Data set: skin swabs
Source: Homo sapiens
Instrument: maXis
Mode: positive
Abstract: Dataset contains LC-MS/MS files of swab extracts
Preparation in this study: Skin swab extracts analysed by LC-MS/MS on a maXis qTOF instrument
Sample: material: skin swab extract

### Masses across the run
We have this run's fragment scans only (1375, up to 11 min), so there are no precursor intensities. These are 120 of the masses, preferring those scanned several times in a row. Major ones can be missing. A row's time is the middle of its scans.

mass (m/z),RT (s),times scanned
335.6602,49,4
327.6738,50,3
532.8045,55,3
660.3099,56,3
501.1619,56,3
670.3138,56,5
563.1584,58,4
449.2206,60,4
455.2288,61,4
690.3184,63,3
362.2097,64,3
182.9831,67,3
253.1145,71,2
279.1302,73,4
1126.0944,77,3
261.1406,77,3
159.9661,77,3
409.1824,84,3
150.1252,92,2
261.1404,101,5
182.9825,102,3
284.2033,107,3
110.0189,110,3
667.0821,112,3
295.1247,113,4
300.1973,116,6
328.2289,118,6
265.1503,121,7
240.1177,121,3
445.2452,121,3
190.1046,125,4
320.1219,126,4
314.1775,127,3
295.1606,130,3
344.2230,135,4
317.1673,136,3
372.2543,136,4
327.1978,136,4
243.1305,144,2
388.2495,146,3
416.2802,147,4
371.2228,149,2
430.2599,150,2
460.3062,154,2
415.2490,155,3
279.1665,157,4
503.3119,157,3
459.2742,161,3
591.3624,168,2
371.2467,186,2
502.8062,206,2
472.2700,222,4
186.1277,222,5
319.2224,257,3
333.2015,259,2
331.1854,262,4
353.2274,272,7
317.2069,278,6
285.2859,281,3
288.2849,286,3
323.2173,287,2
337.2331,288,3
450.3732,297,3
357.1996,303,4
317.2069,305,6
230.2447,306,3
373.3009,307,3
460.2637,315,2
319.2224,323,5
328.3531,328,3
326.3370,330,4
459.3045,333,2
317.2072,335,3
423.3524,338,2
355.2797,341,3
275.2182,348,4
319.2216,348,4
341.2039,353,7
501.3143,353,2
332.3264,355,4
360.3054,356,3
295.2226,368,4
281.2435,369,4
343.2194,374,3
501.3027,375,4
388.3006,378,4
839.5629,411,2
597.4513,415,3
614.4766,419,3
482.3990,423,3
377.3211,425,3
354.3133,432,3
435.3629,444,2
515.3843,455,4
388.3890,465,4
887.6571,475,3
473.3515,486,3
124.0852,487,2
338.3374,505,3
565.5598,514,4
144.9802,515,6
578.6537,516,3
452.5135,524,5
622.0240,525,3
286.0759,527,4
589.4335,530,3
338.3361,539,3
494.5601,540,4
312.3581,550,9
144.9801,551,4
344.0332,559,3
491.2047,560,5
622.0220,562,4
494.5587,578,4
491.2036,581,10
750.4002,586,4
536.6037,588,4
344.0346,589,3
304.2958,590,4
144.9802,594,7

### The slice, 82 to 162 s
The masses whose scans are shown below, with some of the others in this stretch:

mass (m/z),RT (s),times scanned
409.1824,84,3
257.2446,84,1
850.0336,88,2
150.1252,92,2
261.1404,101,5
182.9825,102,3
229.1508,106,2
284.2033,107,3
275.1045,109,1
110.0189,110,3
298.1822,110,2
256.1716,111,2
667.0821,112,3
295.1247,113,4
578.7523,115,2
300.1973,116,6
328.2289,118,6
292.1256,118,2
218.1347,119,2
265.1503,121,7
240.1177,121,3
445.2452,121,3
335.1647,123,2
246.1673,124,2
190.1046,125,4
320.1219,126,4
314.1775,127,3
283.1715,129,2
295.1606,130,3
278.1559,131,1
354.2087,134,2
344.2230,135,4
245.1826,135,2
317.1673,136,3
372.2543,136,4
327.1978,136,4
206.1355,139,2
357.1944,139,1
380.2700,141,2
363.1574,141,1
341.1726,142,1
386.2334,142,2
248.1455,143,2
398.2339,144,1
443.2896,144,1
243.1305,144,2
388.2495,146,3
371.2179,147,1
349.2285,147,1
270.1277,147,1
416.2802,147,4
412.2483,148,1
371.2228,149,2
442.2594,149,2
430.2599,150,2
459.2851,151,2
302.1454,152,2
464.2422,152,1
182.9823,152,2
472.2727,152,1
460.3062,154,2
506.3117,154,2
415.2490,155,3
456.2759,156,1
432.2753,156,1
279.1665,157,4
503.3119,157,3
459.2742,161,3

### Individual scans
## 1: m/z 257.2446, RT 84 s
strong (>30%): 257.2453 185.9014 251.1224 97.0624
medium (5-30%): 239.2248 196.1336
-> Tentative composition C16H33O2+. This scan alone may not settle the call. Much of the strong signal is not assigned to this ion.

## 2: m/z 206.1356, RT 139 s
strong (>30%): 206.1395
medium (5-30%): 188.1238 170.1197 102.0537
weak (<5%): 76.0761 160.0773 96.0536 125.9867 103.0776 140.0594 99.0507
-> Losses from the precursor: H2O to 188.1238. By mass alone: 102.0537 C4H8NO2+.

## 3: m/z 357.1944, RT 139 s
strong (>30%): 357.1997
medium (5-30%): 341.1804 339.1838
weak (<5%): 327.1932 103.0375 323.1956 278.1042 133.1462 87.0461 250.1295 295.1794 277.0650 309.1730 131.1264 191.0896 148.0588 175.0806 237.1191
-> Losses from the precursor: H2O to 339.1838. By mass alone: 133.1462 C5H17N4+, 103.0375 C4H7O3+. Ranked ion formulas (unconfirmed): C16H29N4O3S+, score 0.14.

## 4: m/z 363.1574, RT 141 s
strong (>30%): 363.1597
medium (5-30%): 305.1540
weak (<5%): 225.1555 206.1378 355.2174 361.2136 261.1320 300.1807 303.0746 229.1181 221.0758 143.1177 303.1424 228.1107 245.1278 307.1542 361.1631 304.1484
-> Tentative composition C21H24NaO4+. This ion alone may not settle the call.

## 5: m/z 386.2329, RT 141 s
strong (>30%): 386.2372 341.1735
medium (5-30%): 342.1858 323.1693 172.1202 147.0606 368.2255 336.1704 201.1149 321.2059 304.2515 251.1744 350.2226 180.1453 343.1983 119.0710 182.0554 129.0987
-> Losses from the precursor: C2H7N to 341.1735.

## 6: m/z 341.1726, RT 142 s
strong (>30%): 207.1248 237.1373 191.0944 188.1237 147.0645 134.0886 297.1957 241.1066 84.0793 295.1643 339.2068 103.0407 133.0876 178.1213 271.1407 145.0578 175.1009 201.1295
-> Losses from the precursor: CH2O2 to 295.1643. By mass alone: 84.0793 C5H10N+.

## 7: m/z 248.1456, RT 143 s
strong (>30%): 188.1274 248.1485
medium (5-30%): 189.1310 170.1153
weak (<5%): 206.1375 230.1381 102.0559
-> C11H22NO5+; most likely C11H21NO5 as [M+H]+. No structure assigned.
Peaks: m/z 248.1485 C11H22NO5+ precursor; m/z 188.1274 C9H18NO3+ (loss of C2H4O2); m/z 170.1153 C9H16NO2+ (loss of C2H6O3)

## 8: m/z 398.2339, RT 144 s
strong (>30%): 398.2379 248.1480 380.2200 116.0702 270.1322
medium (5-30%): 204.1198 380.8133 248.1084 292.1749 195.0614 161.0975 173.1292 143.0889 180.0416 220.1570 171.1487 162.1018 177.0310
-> Tentative composition C17H36NO9+. This scan alone may not settle the call.

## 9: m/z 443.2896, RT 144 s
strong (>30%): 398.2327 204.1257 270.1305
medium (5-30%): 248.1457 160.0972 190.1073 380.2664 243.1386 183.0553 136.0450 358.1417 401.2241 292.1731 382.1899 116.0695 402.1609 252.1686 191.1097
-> Losses from the precursor: C2H7N to 398.2327. By mass alone: 116.0695 C5H10NO2+.

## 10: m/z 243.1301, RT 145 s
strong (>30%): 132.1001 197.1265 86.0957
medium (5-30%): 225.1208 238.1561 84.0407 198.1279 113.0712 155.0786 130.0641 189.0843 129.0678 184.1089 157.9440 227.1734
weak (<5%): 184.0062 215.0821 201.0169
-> C11H19N2O4+; most likely C11H18N2O4 as [M+H]+. No structure assigned. Likely class: Carboxylic acids and derivatives.
Peaks: m/z 225.1208 C11H17N2O3+ (loss of H2O); m/z 197.1265 C10H17N2O2+ (loss of CH2O2); m/z 132.1001 C6H14NO2+; m/z 130.0641 C9H8N+; m/z 129.0678 C10H9+; m/z 113.0712 C5H9N2O+; m/z 86.0957 C5H12N+
Possible structures for C11H18N2O4 [M+H]+ (probability): 43% Pyroglutamylleucine, CC(C)CC(NC(=O)C1CCC(=O)N1)C(=O)O; 9% PyroglutamylIsoleucine, CCC(C)C(NC(=O)C1CCC(=O)N1)C(=O)O; 48% other

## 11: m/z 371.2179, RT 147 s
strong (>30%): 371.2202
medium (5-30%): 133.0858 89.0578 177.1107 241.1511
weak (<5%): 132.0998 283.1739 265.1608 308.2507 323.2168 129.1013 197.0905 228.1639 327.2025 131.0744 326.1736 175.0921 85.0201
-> Losses from the precursor: CH4S to 323.2168. By mass alone: 89.0578 C4H9O2+.

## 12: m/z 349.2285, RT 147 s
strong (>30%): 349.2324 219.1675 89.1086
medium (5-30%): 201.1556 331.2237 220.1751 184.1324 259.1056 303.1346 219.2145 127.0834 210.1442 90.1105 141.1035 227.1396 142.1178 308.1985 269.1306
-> By mass alone: 89.1086 C4H13N2+.

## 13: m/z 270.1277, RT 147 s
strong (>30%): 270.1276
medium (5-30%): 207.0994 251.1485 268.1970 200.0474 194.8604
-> Comes out with scan 7, and together they fit one molecule, C11H21NO5, as [M+H]+ there and [M+Na]+ here. The ion is then C11H21NNaO5+.

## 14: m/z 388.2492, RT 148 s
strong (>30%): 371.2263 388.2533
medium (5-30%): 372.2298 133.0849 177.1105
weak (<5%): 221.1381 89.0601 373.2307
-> Likely Octaethylene glycol, OCCOCCOCCOCCOCCOCCOCCOCCO (C16H34O9, [M+NH4]+). This scan alone may not settle the call.
Peaks: m/z 388.2533 C16H38NO9+ precursor; m/z 371.2263 C16H35O9+ (loss of NH3); m/z 177.1105 C8H17O4+; m/z 133.0849 C6H13O3+
Possible structures for C16H34O9 [M+NH4]+ (probability): 76% Octaethylene glycol, OCCOCCOCCOCCOCCOCCOCCOCCO; 24% other

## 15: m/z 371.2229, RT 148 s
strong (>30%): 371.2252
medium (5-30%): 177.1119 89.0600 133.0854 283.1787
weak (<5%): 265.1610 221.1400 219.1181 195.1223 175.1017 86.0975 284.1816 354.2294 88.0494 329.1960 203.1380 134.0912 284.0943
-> Appears at about the same time as scan 14, and together they fit one molecule, C16H34O9, as [M+NH4]+ there and [M+H]+ here. That would make the ion C16H35O9+.
Peaks: m/z 371.2252 C16H35O9+ precursor; m/z 265.1610 C12H25O6+; m/z 221.1400 C10H21O5+; m/z 195.1223 C8H19O5+; m/z 177.1119 C8H17O4+; m/z 133.0854 C6H13O3+; m/z 89.0600 C4H9O2+

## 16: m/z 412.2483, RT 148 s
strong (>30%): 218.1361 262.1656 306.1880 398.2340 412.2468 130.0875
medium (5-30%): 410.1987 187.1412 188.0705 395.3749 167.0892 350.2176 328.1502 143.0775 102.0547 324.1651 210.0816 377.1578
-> By mass alone: 102.0547 C4H8NO2+. Ranked ion formulas (unconfirmed): C18H39NO7P+, score 0.10.

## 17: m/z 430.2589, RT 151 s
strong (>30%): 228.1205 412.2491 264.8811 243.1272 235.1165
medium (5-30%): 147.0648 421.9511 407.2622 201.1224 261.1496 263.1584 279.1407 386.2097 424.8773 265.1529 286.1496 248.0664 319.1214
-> Losses from the precursor: H2O to 412.2491.

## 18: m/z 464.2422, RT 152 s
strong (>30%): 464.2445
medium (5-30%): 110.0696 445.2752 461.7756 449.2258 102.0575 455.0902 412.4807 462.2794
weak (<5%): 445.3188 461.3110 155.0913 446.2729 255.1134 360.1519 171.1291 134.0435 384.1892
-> Tentative composition C19H39NNaO10+. This ion alone may not settle the call.

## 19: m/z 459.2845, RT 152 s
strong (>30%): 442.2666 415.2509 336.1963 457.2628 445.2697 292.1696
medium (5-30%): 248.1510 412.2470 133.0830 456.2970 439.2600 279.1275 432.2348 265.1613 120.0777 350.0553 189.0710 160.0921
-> Tentative composition C20H43O11+. This scan alone may not settle the call. Much of the strong signal is not assigned to this ion.

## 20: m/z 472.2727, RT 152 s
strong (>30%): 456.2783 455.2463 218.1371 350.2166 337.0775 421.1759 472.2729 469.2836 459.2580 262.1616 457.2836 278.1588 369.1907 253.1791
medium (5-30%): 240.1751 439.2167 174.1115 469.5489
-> Losses from the precursor: NH3 to 455.2463. Ranked ion formulas (unconfirmed): C20H42NO11+, score 0.51; C27H38NO6+, score 0.09. If C20H42NO11+: assigned product ions: 455.2463 C20H39O11+, 369.1907 C19H29O7+, 350.2166 C16H32NO7+, 278.1588 C12H24NO6+, 262.1616 C12H24NO5+, 253.1791 C15H25O3+, 240.1751 C17H22N+, 218.1371 C10H20NO4+, 174.1115 C8H16NO3+.

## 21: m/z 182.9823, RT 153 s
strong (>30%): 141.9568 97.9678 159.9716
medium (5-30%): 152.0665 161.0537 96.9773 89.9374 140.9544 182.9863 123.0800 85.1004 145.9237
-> Likely inorganic or metal-containing ion. This scan alone may not settle the call.

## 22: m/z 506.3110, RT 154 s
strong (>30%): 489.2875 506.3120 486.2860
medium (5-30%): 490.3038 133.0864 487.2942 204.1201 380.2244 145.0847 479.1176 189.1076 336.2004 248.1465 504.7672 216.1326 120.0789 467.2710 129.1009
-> C21H48NO12+; most likely C21H44O12 as [M+NH4]+. No structure assigned. This scan alone may not settle the call.
Peaks: m/z 489.2875 C21H45O12+ (loss of NH3); m/z 248.1465 C11H22NO5+; m/z 145.0847 C7H13O3+; m/z 133.0864 C6H13O3+

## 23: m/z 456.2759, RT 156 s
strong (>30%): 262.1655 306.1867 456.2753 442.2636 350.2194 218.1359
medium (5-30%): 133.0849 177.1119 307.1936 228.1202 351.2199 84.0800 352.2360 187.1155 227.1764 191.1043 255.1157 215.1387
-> Tentative composition C20H42NO10+. This ion alone may not settle the call.
Peaks: m/z 456.2753 C20H42NO10+ precursor; m/z 442.2636 C19H40NO10+ (loss of CH2); m/z 352.2360 C16H34NO7+; m/z 350.2194 C16H32NO7+; m/z 307.1936 C18H27O4+; m/z 262.1655 C12H24NO5+; m/z 228.1202 C11H18NO4+; m/z 218.1359 C10H20NO4+; m/z 191.1043 C12H15O2+; m/z 177.1119 C8H17O4+; m/z 133.0849 C6H13O3+; m/z 84.0800 C5H10N+

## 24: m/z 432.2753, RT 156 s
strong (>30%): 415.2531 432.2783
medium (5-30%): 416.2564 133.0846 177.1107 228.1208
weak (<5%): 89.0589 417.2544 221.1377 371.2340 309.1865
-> [M+NH4]+ of C18H38O10; best candidate, uncertain: Nonaethylene glycol, OCCOCCOCCOCCOCCOCCOCCOCCOCCO.
Peaks: m/z 432.2783 C18H42NO10+ precursor; m/z 415.2531 C18H39O10+ (loss of NH3); m/z 228.1208 C11H18NO4+; m/z 177.1107 C8H17O4+; m/z 133.0846 C6H13O3+; m/z 89.0589 C4H9O2+
Possible structures for C18H38O10 [M+NH4]+ (probability): 65% Nonaethylene glycol, OCCOCCOCCOCCOCCOCCOCCOCCOCCO; 35% other

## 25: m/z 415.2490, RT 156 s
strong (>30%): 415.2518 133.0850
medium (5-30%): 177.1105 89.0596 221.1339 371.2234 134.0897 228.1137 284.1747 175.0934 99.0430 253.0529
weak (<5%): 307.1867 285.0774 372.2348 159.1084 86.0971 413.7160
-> Elutes with scan 24, and the two masses fit one molecule, C18H38O10, as [M+NH4]+ there and [M+H]+ here. Likely Nonaethylene glycol, OCCOCCOCCOCCOCCOCCOCCOCCOCCO (C18H38O10, [M+H]+). This scan alone may not settle the call.
Peaks: m/z 415.2518 C18H39O10+ precursor; m/z 371.2234 C16H35O9+ (loss of C2H4O); m/z 221.1339 C17H17+; m/z 177.1105 C8H17O4+; m/z 133.0850 C6H13O3+; m/z 99.0430 C5H7O2+; m/z 89.0596 C4H9O2+
Possible structures for C18H38O10 [M+H]+ (probability): 74% Nonaethylene glycol, OCCOCCOCCOCCOCCOCCOCCOCCOCCO; 8% OCCOCCOCCOCC(COCCO)COCCOCCOCCO; 18% other

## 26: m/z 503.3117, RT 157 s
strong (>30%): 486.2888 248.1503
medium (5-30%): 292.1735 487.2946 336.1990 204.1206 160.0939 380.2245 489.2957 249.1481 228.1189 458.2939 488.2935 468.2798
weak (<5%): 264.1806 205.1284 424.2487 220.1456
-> Tentative composition C22H47O12+. This scan alone may not settle the call.

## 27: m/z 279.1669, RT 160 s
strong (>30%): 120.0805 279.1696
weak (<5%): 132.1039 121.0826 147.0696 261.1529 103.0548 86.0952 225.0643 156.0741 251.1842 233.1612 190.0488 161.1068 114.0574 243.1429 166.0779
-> Tentatively H-Ile-Phe, CCC(C)C(N)C(=O)NC(Cc1ccccc1)C(=O)O or a related isomer (C15H22N2O3, [M+H]+). Likely class: Carboxylic acids and derivatives. This scan alone may not settle the call.
Peaks: m/z 279.1696 C15H23N2O3+ precursor; m/z 120.0805 C8H10N+
Possible structures for C15H22N2O3 [M+H]+ (probability): 26% H-Ile-Phe, CCC(C)C(N)C(=O)NC(Cc1ccccc1)C(=O)O; 16% H-Leu-Phe-OH, CC(C)CC(N)C(=O)NC(Cc1ccccc1)C(=O)O; 58% other

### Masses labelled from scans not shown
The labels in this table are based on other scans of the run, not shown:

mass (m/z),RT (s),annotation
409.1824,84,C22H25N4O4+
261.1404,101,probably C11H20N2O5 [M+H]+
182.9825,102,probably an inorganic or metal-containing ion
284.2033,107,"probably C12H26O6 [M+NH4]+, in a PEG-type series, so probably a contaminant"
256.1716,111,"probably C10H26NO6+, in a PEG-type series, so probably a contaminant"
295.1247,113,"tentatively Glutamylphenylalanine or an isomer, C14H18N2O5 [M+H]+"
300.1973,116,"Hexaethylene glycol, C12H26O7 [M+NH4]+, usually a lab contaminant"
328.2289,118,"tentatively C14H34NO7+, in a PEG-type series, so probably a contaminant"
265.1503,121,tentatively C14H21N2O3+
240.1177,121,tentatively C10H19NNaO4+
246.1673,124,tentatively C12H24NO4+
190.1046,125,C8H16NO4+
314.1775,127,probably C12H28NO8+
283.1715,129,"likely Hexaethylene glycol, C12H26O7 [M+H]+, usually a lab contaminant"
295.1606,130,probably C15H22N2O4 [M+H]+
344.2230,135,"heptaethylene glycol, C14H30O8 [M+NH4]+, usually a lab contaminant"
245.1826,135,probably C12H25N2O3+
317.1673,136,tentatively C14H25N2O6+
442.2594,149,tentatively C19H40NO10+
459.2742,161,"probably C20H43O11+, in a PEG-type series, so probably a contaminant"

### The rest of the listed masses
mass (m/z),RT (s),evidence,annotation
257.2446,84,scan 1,tentatively C16H33O2+ (the spectrum may be mixed)
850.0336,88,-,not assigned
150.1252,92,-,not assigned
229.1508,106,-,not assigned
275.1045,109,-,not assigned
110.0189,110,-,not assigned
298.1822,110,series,"probably an ethoxylated polymer, one of a series with steps of C2H4O"
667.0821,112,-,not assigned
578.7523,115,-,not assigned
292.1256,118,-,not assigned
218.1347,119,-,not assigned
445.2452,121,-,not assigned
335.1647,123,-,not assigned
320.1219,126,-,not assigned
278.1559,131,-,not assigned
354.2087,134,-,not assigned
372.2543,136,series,"probably an ethoxylated polymer, one of a series with steps of C2H4O"
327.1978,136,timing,"probably [M+H]+ of the molecule that gives 344.2230 (heptaethylene glycol), usually a lab contaminant"
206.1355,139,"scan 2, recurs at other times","not assigned (perhaps background, or a peak's tail)"
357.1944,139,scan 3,not assigned
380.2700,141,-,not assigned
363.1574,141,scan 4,tentatively C21H24NaO4+
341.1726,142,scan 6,not assigned
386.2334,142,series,"probably an ethoxylated polymer, one of a series with steps of C2H4O"
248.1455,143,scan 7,probably C11H21NO5 [M+H]+
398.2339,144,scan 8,tentatively C17H36NO9+
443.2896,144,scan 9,not assigned
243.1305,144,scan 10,probably C11H18N2O4 [M+H]+
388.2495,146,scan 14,"likely Octaethylene glycol, C16H34O9 [M+NH4]+, usually a lab contaminant"
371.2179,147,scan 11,not assigned
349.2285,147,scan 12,not assigned
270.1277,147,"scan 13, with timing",probably [M+Na]+ of the molecule that gives 248.1455 (C11H21NO5)
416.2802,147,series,"probably an ethoxylated polymer, one of a series with steps of C2H4O"
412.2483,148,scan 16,not assigned
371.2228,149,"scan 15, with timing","probably [M+H]+ of the molecule that gives 388.2495 (likely Octaethylene glycol), usually a lab contaminant"
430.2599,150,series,"probably an ethoxylated polymer, one of a series with steps of C2H4O"
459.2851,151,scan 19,"tentatively C20H43O11+ (the spectrum may be mixed), in a PEG-type series, so probably a contaminant"
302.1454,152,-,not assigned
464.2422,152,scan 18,tentatively C19H39NNaO10+
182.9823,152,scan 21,probably an inorganic or metal-containing ion
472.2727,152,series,"probably an ethoxylated polymer, one of a series with steps of C2H4O"
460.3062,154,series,"probably an ethoxylated polymer, one of a series with steps of C2H4O"
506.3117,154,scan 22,probably C21H44O12 [M+NH4]+
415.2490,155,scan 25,"likely Nonaethylene glycol, C18H38O10 [M+H]+, usually a lab contaminant"
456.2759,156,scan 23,tentatively C20H42NO10+
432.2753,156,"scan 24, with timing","probably [M+NH4]+ of the molecule that gives 415.2490 (likely Nonaethylene glycol), usually a lab contaminant"
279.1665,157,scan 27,"tentatively H-Ile-Phe or an isomer, C15H22N2O3 [M+H]+"
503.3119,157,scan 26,"tentatively C22H47O12+, in a PEG-type series, so probably a contaminant"

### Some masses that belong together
- At 135 s, 2 masses probably come from one molecule, heptaethylene glycol (C14H30O8), usually a lab contaminant: 344.2230 [M+NH4]+ and 327.1978 [M+H]+.
- At 143 s, 2 masses probably come from one molecule, C11H21NO5: 248.1455 [M+H]+ and 270.1277 [M+Na]+.
- At 146 s, 2 masses probably come from one molecule, likely Octaethylene glycol (C16H34O9), usually a lab contaminant: 388.2495 [M+NH4]+ and 371.2228 [M+H]+.
- At 155 s, 2 masses probably come from one molecule, likely Nonaethylene glycol (C18H38O10), usually a lab contaminant: 415.2490 [M+H]+ and 432.2753 [M+NH4]+.